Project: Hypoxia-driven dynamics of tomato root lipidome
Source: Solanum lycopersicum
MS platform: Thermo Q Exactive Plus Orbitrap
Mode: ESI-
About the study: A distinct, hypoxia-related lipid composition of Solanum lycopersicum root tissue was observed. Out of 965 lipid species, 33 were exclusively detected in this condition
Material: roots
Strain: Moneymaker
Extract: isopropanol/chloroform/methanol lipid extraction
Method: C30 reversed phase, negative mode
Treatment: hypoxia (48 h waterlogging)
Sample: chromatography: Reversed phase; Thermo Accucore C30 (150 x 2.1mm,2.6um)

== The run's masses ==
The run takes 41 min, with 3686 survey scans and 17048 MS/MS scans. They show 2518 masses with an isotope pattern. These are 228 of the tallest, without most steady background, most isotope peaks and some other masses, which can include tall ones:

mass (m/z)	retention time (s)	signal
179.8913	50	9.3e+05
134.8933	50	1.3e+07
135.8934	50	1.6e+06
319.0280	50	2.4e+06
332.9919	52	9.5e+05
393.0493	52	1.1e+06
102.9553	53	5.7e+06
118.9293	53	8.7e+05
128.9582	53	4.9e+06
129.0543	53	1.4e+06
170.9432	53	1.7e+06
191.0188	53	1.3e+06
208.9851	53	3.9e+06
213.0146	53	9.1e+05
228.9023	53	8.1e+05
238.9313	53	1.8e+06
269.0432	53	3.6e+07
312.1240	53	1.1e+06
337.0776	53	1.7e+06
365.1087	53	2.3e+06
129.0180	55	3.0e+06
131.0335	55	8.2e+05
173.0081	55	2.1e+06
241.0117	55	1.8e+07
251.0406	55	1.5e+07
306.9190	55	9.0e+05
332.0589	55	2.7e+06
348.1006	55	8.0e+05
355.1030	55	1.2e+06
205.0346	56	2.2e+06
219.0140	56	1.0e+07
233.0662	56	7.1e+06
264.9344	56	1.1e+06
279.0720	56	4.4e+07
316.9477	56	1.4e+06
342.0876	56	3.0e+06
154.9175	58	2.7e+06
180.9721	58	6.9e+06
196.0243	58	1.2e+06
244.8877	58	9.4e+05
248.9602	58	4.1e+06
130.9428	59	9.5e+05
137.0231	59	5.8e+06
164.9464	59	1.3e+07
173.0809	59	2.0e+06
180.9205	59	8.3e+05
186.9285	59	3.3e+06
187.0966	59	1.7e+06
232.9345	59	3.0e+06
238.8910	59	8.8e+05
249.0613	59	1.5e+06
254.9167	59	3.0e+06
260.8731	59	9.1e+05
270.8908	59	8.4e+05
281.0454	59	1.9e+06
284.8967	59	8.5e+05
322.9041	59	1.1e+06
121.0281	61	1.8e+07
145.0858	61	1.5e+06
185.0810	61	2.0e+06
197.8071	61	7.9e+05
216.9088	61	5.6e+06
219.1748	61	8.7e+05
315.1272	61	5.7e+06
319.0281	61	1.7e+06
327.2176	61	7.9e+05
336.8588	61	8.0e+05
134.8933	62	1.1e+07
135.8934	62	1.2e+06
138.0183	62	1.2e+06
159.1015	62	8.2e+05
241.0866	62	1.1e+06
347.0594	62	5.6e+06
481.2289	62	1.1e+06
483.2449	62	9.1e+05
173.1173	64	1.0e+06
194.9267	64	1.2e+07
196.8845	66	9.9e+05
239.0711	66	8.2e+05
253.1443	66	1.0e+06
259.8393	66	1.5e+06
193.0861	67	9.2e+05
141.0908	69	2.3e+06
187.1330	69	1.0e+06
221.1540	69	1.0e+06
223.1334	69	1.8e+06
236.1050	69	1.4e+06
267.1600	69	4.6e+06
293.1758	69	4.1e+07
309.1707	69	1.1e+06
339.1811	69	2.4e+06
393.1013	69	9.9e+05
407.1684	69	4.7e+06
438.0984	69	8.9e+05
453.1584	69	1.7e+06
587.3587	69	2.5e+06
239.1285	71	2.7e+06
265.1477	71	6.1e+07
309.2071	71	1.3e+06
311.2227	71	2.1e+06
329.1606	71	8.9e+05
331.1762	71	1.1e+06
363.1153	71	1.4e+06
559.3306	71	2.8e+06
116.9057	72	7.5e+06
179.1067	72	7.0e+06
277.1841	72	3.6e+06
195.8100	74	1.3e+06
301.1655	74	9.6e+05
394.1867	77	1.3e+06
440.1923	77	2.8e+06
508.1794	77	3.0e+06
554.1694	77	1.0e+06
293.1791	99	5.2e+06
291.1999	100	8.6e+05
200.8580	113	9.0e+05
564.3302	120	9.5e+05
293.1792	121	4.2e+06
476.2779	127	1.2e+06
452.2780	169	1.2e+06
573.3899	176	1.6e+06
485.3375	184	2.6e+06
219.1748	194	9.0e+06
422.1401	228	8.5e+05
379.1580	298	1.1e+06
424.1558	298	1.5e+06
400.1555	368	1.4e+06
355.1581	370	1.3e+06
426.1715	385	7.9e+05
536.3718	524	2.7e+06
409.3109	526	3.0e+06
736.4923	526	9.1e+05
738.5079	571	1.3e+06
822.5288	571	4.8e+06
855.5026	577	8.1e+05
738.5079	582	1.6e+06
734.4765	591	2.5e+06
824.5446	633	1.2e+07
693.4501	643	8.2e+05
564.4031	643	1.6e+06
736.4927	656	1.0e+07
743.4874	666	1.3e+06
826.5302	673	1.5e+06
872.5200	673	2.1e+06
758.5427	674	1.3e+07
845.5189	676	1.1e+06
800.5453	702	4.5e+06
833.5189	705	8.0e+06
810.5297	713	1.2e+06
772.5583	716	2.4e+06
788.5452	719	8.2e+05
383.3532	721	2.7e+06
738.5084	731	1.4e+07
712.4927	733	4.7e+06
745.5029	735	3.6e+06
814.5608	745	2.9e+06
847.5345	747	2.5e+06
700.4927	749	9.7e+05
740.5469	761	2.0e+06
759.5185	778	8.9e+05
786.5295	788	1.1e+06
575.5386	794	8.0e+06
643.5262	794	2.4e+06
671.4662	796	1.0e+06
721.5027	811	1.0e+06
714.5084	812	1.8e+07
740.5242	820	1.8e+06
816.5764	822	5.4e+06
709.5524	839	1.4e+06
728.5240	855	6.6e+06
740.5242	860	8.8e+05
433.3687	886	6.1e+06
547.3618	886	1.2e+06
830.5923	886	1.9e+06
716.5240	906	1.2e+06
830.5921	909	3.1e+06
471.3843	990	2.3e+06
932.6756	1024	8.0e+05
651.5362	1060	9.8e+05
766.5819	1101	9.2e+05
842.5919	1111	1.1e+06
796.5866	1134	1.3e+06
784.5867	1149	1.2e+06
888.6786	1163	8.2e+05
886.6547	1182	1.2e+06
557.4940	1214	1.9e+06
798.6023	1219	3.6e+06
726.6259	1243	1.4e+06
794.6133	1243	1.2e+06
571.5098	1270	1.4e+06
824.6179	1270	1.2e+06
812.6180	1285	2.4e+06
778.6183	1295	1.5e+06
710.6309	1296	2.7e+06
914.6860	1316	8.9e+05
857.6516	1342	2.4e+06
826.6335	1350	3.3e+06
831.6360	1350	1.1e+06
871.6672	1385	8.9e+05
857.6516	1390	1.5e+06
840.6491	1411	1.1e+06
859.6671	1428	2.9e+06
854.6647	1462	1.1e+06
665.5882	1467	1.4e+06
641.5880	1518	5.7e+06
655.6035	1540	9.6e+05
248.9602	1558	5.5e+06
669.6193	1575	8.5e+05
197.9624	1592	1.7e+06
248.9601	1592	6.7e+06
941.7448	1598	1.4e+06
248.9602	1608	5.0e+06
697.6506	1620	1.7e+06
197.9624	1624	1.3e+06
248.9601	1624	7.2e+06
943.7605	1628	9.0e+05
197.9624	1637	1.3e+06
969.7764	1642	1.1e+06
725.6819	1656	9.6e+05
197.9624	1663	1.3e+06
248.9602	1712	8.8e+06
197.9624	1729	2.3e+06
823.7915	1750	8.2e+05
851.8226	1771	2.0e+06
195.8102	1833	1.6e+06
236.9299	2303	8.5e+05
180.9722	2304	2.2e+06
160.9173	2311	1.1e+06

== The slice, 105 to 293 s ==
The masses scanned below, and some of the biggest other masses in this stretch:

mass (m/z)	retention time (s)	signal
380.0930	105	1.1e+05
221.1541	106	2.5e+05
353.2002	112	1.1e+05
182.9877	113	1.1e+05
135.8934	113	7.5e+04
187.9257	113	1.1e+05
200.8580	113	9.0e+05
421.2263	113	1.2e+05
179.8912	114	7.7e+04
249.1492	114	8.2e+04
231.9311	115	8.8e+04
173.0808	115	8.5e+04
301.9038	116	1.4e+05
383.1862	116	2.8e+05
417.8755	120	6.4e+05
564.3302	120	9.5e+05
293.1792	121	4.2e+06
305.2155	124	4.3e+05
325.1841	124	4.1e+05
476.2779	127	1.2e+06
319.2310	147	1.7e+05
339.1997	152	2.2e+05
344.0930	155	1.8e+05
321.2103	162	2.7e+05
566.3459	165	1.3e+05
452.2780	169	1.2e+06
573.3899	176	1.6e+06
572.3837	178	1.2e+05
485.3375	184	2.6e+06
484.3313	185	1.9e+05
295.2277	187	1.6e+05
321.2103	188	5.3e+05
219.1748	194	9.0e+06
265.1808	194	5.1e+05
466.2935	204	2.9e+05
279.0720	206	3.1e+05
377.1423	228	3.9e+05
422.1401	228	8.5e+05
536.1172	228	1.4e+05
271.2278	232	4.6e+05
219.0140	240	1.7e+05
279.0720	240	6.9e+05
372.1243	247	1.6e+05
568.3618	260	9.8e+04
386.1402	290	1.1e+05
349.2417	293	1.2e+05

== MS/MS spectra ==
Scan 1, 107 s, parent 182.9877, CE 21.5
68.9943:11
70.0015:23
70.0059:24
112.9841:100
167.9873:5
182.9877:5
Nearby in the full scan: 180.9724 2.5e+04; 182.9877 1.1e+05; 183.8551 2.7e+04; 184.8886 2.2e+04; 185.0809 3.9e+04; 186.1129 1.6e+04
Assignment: Likely inorganic or metal-containing ion. This scan alone may not settle the call.

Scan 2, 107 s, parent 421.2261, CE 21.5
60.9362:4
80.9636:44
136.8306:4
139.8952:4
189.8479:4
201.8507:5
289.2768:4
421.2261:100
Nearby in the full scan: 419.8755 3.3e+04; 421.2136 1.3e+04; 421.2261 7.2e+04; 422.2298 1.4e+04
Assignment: Tentatively Docusate, CCCCC(CC)COC(=O)CC(C(=O)OCC(CC)CCCC)S(=O)(=O)O (C20H38O7S, [M-H]-).

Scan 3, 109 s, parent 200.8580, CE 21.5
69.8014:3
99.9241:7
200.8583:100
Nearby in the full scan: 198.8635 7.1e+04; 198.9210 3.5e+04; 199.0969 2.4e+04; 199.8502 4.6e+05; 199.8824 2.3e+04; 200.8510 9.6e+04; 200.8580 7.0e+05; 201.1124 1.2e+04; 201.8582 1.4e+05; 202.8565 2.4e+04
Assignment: Likely inorganic or metal-containing ion. This scan alone may not settle the call.

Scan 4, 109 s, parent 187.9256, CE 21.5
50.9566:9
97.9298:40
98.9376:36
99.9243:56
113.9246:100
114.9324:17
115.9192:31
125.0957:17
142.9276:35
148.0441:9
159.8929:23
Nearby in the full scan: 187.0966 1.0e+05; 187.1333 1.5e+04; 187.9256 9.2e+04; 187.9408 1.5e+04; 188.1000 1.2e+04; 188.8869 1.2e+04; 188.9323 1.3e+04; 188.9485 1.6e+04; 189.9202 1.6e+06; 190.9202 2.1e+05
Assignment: Likely inorganic or metal-containing ion.

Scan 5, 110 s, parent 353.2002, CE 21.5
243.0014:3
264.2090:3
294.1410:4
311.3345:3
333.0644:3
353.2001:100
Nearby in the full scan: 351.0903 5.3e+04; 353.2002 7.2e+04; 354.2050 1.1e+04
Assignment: Best ion formula, uncertain: C16H33O6S-. Another ion of the same compound would help confirm this.

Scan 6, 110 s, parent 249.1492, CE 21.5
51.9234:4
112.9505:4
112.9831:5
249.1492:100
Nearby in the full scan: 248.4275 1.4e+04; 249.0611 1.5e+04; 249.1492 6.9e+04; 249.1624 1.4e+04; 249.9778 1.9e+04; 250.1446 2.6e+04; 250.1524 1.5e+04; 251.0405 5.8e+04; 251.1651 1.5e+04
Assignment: Best ion formula, uncertain: C15H21O3-. This scan alone may not settle the call.

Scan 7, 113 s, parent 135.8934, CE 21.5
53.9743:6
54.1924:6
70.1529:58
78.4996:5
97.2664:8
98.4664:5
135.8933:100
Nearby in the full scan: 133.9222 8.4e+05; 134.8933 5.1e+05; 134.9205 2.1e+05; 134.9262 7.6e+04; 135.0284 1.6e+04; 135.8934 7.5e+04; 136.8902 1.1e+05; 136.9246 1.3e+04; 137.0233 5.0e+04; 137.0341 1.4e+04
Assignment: Likely inorganic or metal-containing ion. This scan alone may not settle the call.

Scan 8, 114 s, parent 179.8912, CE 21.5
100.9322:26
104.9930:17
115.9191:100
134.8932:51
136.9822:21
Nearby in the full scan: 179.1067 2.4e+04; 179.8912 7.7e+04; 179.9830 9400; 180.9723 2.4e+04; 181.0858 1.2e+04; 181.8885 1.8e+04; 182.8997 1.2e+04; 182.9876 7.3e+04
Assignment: Likely inorganic or metal-containing ion.

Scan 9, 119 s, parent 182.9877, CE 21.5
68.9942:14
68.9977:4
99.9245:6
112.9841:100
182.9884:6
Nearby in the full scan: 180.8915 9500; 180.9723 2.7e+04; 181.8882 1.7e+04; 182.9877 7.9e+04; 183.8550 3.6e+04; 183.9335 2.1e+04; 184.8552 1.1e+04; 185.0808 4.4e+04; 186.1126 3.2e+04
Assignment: Likely inorganic or metal-containing ion. This scan alone may not settle the call.

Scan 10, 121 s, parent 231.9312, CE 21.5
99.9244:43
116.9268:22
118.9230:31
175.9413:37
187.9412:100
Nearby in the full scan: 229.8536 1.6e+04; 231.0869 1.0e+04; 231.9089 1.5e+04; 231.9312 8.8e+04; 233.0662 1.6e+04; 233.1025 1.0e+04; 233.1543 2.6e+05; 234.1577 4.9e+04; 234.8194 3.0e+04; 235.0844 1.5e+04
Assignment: Likely inorganic or metal-containing ion.

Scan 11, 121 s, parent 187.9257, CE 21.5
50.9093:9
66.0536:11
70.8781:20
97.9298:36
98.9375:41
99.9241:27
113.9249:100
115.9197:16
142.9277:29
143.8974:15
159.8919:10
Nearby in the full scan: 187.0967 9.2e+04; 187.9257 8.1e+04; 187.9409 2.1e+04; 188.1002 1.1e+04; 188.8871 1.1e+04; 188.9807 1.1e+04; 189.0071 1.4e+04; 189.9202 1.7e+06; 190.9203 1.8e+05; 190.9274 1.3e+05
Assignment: Likely inorganic or metal-containing ion.

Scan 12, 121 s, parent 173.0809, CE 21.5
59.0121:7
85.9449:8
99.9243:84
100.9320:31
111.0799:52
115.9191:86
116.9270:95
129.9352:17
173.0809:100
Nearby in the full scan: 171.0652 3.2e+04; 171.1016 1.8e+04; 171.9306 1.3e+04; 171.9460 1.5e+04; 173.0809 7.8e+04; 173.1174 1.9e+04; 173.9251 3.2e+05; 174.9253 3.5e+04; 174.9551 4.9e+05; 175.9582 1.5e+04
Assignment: Likely inorganic or metal-containing ion.

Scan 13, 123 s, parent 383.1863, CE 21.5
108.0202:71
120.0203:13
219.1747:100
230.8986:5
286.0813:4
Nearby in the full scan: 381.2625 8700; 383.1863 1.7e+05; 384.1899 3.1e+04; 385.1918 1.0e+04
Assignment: Best ion formula, uncertain: C23H27O5-.
Peak formulas, by exact mass:
  m/z 219.1747 C15H23O-

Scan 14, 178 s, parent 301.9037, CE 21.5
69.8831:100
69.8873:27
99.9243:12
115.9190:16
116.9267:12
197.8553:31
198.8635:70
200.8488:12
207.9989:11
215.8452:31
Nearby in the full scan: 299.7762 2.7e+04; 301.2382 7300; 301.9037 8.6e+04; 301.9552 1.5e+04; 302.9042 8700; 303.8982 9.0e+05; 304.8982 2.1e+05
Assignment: Likely inorganic or metal-containing ion.

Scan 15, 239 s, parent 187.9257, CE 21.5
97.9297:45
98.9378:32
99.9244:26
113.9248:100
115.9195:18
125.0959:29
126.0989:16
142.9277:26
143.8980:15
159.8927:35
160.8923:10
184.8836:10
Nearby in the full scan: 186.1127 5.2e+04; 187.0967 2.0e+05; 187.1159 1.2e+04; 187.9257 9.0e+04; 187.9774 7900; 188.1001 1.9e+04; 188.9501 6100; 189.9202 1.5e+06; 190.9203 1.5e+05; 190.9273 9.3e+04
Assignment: Likely inorganic or metal-containing ion.

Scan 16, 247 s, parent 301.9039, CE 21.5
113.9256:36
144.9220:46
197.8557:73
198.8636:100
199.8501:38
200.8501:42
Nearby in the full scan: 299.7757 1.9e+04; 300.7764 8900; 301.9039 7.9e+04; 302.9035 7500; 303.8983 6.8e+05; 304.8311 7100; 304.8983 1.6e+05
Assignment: Likely inorganic or metal-containing ion.

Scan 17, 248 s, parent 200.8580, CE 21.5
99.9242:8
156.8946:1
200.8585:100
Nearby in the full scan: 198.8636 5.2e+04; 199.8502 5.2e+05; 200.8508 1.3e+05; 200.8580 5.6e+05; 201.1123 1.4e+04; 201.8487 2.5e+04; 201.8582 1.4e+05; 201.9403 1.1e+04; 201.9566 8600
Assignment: Likely inorganic or metal-containing ion. This scan alone may not settle the call.

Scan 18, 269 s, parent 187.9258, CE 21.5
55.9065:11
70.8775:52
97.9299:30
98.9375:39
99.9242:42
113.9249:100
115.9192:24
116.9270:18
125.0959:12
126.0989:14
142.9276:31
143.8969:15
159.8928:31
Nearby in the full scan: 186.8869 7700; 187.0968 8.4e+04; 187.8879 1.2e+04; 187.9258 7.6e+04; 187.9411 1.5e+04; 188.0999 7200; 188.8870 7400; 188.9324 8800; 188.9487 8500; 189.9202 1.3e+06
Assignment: Likely inorganic or metal-containing ion.

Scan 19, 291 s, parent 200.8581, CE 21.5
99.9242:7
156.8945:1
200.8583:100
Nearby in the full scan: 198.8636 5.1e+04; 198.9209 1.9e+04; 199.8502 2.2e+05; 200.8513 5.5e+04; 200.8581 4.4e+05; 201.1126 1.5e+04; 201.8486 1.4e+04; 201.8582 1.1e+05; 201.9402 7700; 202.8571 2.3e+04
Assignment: Likely inorganic or metal-containing ion. This scan alone may not settle the call.

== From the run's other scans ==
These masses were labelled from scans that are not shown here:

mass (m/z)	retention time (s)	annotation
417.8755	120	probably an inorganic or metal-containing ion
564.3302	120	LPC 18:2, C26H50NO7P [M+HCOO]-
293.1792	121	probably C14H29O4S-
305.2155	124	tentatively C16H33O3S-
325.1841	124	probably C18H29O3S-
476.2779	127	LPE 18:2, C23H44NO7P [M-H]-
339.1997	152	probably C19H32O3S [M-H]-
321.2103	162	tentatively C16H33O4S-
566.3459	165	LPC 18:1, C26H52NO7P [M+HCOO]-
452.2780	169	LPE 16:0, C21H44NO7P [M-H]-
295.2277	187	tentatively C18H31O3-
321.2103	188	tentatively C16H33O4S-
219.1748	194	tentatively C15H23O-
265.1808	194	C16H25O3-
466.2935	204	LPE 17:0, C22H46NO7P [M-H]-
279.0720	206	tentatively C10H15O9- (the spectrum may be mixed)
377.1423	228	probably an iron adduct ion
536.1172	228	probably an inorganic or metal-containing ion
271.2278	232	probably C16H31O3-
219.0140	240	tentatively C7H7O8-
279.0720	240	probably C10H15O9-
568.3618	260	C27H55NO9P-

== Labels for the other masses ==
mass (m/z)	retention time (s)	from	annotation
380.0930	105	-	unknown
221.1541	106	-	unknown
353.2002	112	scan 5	tentatively C16H33O6S-
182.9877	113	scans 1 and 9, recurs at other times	probably an inorganic or metal-containing ion (perhaps background, or a peak's tail)
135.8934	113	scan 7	probably an inorganic or metal-containing ion
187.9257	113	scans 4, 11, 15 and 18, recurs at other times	probably an inorganic or metal-containing ion (perhaps background, or a peak's tail)
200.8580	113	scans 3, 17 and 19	probably an inorganic or metal-containing ion
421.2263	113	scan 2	tentatively Docusate, C20H38O7S [M-H]-, usually a lab contaminant
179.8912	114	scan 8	probably an inorganic or metal-containing ion
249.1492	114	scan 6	tentatively C15H21O3-
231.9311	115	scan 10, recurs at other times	probably an inorganic or metal-containing ion (perhaps background, or a peak's tail)
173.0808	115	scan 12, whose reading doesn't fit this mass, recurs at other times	unknown (perhaps background, or a peak's tail)
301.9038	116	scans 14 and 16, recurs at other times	probably an inorganic or metal-containing ion (perhaps background, or a peak's tail)
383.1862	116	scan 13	tentatively C23H27O5-
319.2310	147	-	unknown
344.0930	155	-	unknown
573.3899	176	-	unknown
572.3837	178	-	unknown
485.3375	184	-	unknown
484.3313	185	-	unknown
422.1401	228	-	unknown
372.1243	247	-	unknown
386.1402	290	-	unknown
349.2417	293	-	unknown